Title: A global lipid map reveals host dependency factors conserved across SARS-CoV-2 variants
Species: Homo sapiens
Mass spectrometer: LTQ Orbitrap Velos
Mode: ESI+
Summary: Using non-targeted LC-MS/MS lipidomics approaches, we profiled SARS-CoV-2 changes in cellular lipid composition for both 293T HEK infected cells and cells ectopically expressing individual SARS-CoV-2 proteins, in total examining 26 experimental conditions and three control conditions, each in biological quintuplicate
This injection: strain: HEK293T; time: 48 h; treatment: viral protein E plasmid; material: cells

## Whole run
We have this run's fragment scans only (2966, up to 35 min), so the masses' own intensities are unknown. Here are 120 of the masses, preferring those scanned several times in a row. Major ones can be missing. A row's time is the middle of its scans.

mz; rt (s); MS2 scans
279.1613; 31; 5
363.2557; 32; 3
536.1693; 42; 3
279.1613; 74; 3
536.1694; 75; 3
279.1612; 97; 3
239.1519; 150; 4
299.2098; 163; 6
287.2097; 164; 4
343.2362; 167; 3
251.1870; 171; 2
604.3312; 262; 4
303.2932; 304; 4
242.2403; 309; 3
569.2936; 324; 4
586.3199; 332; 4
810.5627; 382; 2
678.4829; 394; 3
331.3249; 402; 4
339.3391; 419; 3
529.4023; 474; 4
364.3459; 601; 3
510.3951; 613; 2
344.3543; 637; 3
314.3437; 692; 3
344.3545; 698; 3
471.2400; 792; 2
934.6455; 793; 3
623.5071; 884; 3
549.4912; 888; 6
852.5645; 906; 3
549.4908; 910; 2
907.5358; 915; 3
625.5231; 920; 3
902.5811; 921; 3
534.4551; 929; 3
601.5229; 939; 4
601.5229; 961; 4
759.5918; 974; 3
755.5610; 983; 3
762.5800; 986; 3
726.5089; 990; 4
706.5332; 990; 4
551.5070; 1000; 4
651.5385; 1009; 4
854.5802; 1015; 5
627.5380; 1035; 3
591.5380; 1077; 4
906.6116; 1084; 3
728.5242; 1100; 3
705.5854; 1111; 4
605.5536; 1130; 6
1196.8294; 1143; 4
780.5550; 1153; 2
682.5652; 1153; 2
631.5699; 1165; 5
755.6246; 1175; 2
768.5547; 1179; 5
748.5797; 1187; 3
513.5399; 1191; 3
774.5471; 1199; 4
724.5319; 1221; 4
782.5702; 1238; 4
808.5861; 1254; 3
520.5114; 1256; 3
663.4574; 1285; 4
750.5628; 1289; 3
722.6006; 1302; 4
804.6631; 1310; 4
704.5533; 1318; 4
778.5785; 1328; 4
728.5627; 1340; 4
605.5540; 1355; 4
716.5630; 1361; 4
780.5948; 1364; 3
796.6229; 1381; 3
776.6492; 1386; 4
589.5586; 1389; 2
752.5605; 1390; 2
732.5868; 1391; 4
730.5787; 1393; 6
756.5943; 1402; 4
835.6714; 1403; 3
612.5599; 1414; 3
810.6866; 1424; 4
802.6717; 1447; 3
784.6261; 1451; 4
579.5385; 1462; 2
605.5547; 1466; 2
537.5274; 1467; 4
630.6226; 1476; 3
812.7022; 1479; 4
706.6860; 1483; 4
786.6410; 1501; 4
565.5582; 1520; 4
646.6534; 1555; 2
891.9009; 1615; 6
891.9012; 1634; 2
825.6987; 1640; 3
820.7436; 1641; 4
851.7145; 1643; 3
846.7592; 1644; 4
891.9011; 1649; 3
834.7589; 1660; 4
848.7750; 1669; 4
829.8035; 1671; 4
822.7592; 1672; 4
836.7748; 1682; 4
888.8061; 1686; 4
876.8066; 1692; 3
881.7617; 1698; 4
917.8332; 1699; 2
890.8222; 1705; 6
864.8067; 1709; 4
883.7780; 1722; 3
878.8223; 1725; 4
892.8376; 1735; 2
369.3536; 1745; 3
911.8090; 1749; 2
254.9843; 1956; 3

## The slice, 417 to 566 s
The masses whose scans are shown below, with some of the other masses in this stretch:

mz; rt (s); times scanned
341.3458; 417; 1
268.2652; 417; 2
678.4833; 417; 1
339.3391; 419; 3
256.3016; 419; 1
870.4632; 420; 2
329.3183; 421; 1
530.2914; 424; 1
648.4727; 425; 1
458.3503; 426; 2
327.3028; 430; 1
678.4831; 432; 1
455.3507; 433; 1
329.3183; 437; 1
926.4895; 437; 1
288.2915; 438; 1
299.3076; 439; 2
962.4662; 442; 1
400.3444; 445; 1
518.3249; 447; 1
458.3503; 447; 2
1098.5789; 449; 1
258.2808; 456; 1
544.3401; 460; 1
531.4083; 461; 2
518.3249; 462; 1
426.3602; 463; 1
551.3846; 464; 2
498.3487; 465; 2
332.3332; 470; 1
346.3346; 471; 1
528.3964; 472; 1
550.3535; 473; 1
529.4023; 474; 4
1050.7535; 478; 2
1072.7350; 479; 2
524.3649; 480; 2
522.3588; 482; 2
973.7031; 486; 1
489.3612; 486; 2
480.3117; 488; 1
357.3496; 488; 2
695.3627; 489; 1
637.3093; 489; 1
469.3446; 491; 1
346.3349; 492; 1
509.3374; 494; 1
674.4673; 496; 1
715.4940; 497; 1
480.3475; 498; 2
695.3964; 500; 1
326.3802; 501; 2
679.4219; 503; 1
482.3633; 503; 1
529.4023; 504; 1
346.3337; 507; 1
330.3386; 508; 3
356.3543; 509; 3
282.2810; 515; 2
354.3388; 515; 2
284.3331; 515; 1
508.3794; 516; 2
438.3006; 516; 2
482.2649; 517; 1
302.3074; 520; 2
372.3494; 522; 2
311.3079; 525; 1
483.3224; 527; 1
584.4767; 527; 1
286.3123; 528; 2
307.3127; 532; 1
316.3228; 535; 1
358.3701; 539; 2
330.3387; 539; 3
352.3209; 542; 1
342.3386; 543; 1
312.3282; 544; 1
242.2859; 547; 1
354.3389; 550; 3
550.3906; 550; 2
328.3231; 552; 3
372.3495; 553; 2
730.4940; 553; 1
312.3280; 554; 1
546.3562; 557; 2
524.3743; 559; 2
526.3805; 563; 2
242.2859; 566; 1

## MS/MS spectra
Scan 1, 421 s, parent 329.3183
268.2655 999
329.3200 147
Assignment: The ion is C19H41N2O2+. This scan alone may not settle the call.
Peak formulas, by exact mass:
  m/z 268.2655 C17H34NO+
  m/z 329.3200 C19H41N2O2+ (precursor)

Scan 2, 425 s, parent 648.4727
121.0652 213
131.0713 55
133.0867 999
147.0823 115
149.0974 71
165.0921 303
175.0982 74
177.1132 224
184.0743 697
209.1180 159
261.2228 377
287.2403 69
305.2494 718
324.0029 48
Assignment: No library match. No formula scored well. Fragments with one fitting formula: 165.0921 C10H13O2+, 149.0974 C10H13O+, 133.0867 C6H13O3+, 131.0713 C6H11O3+, 121.0652 C8H9O+.

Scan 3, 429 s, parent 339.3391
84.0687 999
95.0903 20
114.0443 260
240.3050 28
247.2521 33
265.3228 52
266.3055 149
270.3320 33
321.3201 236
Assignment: Tentative composition C21H43N2O+. This scan alone may not settle the call.

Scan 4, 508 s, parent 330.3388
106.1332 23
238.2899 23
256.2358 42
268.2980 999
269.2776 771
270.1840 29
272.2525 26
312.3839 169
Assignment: Tentative composition C20H44NO2+. This scan alone may not settle the call.

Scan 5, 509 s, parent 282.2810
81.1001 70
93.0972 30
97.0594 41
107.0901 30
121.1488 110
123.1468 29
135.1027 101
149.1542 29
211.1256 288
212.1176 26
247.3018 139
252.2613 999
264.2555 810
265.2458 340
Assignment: The ion is C18H36NO+. This scan alone may not settle the call. Some main peaks are unassigned, so the spectrum may be mixed.

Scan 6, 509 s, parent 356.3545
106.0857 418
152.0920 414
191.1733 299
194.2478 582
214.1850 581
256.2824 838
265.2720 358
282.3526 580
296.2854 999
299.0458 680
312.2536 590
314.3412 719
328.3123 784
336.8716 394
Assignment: Tentative composition C22H46NO2+. Some main peaks are unassigned, so the spectrum may be mixed.

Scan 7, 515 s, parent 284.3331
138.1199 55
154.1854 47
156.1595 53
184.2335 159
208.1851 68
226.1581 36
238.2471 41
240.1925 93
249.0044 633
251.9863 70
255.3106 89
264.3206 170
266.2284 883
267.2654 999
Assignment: Tentative composition C19H42N+. This scan alone may not settle the call. Some main peaks are unassigned, so the spectrum may be mixed.

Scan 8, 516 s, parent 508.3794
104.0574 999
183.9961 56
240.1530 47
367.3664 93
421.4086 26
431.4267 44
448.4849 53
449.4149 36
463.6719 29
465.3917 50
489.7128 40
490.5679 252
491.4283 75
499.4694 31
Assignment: Tentative composition C26H55NO6P+. Some main peaks are unassigned, so the spectrum may be mixed.

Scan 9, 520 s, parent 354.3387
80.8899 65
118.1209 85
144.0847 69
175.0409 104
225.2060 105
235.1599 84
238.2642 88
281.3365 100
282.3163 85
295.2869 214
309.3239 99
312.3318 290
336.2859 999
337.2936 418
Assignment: Tentative composition C22H44NO2+. Some main peaks are unassigned, so the spectrum may be mixed.

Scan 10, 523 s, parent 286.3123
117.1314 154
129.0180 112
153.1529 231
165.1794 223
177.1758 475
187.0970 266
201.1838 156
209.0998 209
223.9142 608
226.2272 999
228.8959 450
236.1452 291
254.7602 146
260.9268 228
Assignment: Tentative composition C18H40NO+. This scan alone may not settle the call. Some main peaks are unassigned, so the spectrum may be mixed.

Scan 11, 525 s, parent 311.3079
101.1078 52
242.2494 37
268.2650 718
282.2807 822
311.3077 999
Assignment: C19H39N2O+; most likely C19H38N2O as [M+H]+. No structure assigned.
Peak formulas, by exact mass:
  m/z 101.1078 C5H13N2+
  m/z 242.2494 C15H32NO+
  m/z 268.2650 C17H34NO+
  m/z 282.2807 C18H36NO+
  m/z 311.3077 C19H39N2O+ (precursor)

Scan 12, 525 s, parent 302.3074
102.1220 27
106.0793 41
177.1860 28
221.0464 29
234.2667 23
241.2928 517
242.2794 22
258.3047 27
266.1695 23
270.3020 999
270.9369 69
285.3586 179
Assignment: Tentative composition C18H40NO2+. Some main peaks are unassigned, so the spectrum may be mixed.

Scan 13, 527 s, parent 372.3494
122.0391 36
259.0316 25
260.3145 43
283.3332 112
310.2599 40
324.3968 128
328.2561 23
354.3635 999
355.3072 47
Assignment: The ion is C22H46NO3+. This scan alone may not settle the call. Some main peaks are unassigned, so the spectrum may be mixed.

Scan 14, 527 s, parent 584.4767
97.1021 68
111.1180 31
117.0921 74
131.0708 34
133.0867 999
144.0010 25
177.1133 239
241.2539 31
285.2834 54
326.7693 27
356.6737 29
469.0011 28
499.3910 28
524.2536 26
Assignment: [M+NH4]+ of C30H62O9; a weak lead is CCCCCCCCCCCCCCOCCOCCOCCOCCOCCOCCOCCOCCO or something close to it.
Peak formulas, by exact mass:
  m/z 97.1021 C7H13+
  m/z 117.0921 C6H13O2+
  m/z 133.0867 C6H13O3+
  m/z 177.1133 C8H17O4+

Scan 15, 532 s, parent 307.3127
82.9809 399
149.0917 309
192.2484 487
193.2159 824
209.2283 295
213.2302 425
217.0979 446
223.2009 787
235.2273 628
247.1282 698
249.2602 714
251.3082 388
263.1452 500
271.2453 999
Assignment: Tentative composition C20H39N2+. This scan alone may not settle the call. Some main peaks are unassigned, so the spectrum may be mixed.

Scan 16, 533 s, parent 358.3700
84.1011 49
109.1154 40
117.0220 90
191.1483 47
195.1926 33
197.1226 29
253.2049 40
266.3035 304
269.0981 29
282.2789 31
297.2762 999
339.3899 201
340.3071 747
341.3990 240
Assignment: Tentative composition C22H48NO2+. Some main peaks are unassigned, so the spectrum may be mixed.

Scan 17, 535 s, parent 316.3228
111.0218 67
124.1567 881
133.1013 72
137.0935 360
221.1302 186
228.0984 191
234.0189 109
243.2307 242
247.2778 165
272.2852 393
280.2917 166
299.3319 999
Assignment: Tentative composition C19H42NO2+. Some main peaks are unassigned, so the spectrum may be mixed.

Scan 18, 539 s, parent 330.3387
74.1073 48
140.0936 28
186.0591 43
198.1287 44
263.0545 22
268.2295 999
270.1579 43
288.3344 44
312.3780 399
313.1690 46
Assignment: Tentative composition C20H44NO2+. Some main peaks are unassigned, so the spectrum may be mixed.

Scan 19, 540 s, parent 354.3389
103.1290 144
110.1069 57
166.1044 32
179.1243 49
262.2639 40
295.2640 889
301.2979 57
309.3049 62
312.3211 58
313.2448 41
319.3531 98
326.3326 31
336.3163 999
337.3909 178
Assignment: Tentative composition C22H44NO2+. Some main peaks are unassigned, so the spectrum may be mixed.

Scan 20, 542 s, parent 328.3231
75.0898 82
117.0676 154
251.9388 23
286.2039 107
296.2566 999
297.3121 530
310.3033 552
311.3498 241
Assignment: Tentative composition C20H42NO2+. Some main peaks are unassigned, so the spectrum may be mixed.

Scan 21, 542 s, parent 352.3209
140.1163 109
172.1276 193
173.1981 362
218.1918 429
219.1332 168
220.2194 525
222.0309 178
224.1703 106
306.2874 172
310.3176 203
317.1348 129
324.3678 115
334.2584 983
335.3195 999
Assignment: Tentative composition C20H43NNaO2+. This ion alone may not settle the call. Some main peaks are unassigned, so the spectrum may be mixed.

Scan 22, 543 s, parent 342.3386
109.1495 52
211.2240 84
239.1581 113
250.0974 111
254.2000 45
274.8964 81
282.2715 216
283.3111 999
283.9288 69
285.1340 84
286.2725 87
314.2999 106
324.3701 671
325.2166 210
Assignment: Tentative composition C21H44NO2+. Some main peaks are unassigned, so the spectrum may be mixed.

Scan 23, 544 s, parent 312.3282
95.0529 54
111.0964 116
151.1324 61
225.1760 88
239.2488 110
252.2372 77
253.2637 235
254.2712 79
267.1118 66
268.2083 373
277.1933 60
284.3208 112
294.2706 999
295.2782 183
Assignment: Tentative composition C20H42NO+. This scan alone may not settle the call. Some main peaks are unassigned, so the spectrum may be mixed.

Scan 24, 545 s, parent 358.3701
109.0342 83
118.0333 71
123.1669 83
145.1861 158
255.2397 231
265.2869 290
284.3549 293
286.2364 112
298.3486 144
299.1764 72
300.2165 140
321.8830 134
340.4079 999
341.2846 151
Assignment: Tentative composition C22H48NO2+.

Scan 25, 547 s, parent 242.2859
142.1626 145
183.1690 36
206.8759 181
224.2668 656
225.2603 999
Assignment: Tentative composition C16H36N+. This scan alone may not settle the call.

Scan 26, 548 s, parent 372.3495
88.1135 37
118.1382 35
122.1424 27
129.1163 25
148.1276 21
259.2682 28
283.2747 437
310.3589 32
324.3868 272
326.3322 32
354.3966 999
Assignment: The ion is C22H46NO3+. This scan alone may not settle the call. Some main peaks are unassigned, so the spectrum may be mixed.

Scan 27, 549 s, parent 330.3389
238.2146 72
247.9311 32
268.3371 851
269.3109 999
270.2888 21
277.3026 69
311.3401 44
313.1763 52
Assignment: Tentative composition C20H44NO2+. This scan alone may not settle the call. Some main peaks are unassigned, so the spectrum may be mixed.

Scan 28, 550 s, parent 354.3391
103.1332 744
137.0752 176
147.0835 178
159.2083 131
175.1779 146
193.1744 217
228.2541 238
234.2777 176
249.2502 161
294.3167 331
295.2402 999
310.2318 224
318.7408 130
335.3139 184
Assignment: Tentative composition C22H44NO2+. This scan alone may not settle the call. Some main peaks are unassigned, so the spectrum may be mixed.

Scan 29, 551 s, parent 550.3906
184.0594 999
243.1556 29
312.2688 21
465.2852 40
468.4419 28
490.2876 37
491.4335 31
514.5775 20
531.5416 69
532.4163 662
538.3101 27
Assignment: Tentative composition C28H57NO7P+. This scan alone may not settle the call.

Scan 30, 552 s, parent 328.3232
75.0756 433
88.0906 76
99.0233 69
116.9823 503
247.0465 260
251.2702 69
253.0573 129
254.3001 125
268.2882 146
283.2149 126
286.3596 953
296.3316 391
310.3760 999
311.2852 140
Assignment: Tentative composition C20H42NO2+. Some main peaks are unassigned, so the spectrum may be mixed.

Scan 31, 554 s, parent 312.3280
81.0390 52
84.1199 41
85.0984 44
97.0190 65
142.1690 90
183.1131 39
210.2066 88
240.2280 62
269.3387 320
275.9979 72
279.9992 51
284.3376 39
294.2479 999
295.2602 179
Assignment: The ion is C20H42NO+. This ion alone may not settle the call. Some main peaks are unassigned, so the spectrum may be mixed.

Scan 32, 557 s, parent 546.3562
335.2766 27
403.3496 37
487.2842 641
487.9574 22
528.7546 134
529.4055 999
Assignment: Tentative composition C26H54NNaO7P+. Some main peaks are unassigned, so the spectrum may be mixed.

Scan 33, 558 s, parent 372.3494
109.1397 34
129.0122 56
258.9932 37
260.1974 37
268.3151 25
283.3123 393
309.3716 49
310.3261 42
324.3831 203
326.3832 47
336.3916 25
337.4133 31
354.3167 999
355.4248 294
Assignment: Tentative composition C22H46NO3+. Some main peaks are unassigned, so the spectrum may be mixed.

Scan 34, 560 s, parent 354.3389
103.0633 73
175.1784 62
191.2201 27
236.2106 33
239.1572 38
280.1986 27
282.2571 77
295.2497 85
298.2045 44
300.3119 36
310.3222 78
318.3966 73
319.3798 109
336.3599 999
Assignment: Tentative composition C22H44NO2+. This scan alone may not settle the call. Some main peaks are unassigned, so the spectrum may be mixed.

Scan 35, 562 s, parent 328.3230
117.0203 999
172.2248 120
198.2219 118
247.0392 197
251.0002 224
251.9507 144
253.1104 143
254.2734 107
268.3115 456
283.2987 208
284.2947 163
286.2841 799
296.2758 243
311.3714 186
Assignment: Tentative composition C20H42NO2+.

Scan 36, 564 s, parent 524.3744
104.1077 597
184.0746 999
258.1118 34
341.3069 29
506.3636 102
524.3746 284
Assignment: lysophosphatidylcholine; LPC 18:0; C26H54NO7P; [M+H]+.
Peak formulas, by exact mass:
  m/z 104.1077 C5H14NO+
  m/z 184.0746 C5H15NO4P+
  m/z 506.3636 C26H53NO6P+
  m/z 524.3746 C26H55NO7P+ (precursor)

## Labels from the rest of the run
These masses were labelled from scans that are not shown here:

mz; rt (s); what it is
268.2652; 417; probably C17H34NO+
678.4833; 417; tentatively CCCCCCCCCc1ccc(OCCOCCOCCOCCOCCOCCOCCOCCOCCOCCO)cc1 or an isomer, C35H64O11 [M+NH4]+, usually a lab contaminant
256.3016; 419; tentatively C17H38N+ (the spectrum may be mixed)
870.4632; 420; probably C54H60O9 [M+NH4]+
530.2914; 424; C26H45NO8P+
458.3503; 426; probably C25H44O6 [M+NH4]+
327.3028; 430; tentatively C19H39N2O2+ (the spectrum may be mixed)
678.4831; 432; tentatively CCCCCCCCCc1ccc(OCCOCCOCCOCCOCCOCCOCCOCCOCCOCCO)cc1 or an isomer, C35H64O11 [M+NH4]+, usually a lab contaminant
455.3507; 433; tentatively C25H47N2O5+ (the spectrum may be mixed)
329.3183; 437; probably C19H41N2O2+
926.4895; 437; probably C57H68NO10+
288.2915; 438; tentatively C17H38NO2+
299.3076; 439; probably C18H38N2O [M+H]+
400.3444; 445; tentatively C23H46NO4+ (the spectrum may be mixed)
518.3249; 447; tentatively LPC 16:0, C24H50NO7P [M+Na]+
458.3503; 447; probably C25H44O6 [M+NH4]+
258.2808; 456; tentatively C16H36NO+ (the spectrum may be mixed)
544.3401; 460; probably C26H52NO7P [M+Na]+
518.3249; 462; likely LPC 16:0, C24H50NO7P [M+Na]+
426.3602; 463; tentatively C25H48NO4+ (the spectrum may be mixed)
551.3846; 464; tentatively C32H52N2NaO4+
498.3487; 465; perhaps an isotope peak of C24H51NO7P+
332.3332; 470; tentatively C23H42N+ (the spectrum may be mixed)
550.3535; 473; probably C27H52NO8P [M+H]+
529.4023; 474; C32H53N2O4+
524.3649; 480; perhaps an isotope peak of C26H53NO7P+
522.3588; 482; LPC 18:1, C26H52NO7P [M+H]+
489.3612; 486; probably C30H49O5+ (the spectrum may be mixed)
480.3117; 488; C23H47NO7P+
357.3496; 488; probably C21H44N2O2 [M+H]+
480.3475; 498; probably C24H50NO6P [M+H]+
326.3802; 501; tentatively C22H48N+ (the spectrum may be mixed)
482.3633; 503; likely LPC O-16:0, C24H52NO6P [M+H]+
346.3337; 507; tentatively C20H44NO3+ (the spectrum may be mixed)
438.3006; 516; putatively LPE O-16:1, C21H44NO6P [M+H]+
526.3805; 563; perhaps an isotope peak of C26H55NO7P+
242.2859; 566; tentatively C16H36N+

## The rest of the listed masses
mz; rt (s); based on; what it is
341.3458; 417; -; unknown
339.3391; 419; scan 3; tentatively C21H43N2O+
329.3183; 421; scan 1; probably C19H41N2O2+
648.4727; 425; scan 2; unknown
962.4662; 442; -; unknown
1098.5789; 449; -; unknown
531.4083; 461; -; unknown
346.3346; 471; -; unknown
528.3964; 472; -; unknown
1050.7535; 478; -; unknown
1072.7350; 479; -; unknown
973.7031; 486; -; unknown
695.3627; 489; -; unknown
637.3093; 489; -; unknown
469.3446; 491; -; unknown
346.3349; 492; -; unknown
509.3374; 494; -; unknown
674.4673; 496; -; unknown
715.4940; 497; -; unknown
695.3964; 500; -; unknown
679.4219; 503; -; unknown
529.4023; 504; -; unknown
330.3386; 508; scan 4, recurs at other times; tentatively C20H44NO2+ (perhaps background, or a peak's tail)
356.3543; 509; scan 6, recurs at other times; tentatively C22H46NO2+ (the spectrum may be mixed) (perhaps background, or a peak's tail)
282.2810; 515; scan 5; probably C18H36NO+ (the spectrum may be mixed)
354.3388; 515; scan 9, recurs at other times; tentatively C22H44NO2+ (the spectrum may be mixed) (perhaps background, or a peak's tail)
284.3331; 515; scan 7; tentatively C19H42N+ (the spectrum may be mixed)
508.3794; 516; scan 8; tentatively C26H55NO6P+ (the spectrum may be mixed)
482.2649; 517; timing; probably [M+2Na-H]+ of the molecule that gives 438.3006 (putatively LPE O-16:1)
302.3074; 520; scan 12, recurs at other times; tentatively C18H40NO2+ (the spectrum may be mixed) (perhaps background, or a peak's tail)
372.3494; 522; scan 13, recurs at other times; probably C22H46NO3+ (the spectrum may be mixed) (perhaps background, or a peak's tail)
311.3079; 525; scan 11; probably C19H38N2O [M+H]+
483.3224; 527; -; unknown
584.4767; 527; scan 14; tentatively CCCCCCCCCCCCCCOCCOCCOCCOCCOCCOCCOCCOCCO or an isomer, C30H62O9 [M+NH4]+, usually a lab contaminant
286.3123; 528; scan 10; tentatively C18H40NO+ (the spectrum may be mixed)
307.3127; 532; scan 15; tentatively C20H39N2+ (the spectrum may be mixed)
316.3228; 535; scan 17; tentatively C19H42NO2+ (the spectrum may be mixed)
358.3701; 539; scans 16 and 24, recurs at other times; tentatively C22H48NO2+ (the spectrum may be mixed) (perhaps background, or a peak's tail)
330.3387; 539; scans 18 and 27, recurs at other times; tentatively C20H44NO2+ (the spectrum may be mixed) (perhaps background, or a peak's tail)
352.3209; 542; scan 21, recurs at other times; tentatively C20H43NNaO2+ (the spectrum may be mixed) (perhaps background, or a peak's tail)
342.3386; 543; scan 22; tentatively C21H44NO2+ (the spectrum may be mixed)
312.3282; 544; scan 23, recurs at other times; tentatively C20H42NO+ (the spectrum may be mixed) (perhaps background, or a peak's tail)
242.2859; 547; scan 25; tentatively C16H36N+
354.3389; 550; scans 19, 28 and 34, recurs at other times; tentatively C22H44NO2+ (the spectrum may be mixed) (perhaps background, or a peak's tail)
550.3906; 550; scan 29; tentatively C28H57NO7P+
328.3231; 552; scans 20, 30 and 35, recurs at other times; tentatively C20H42NO2+ (the spectrum may be mixed) (perhaps background, or a peak's tail)
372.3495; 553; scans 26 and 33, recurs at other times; probably C22H46NO3+ (the spectrum may be mixed) (perhaps background, or a peak's tail)
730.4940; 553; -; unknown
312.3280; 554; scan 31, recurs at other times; probably C20H42NO+ (the spectrum may be mixed) (perhaps background, or a peak's tail)
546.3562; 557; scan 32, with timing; probably [M+Na]+ of the molecule that gives 524.3743 (LPC 18:0)
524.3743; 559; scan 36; LPC 18:0, C26H54NO7P [M+H]+

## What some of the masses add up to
- At 516 s, 2 masses probably come from one molecule, putatively LPE O-16:1 (C21H44NO6P): 438.3006 [M+H]+ and 482.2649 [M+2Na-H]+.
- At 559 s, 2 masses probably come from one molecule, LPC 18:0 (C26H54NO7P): 524.3743 [M+H]+ and 546.3562 [M+Na]+.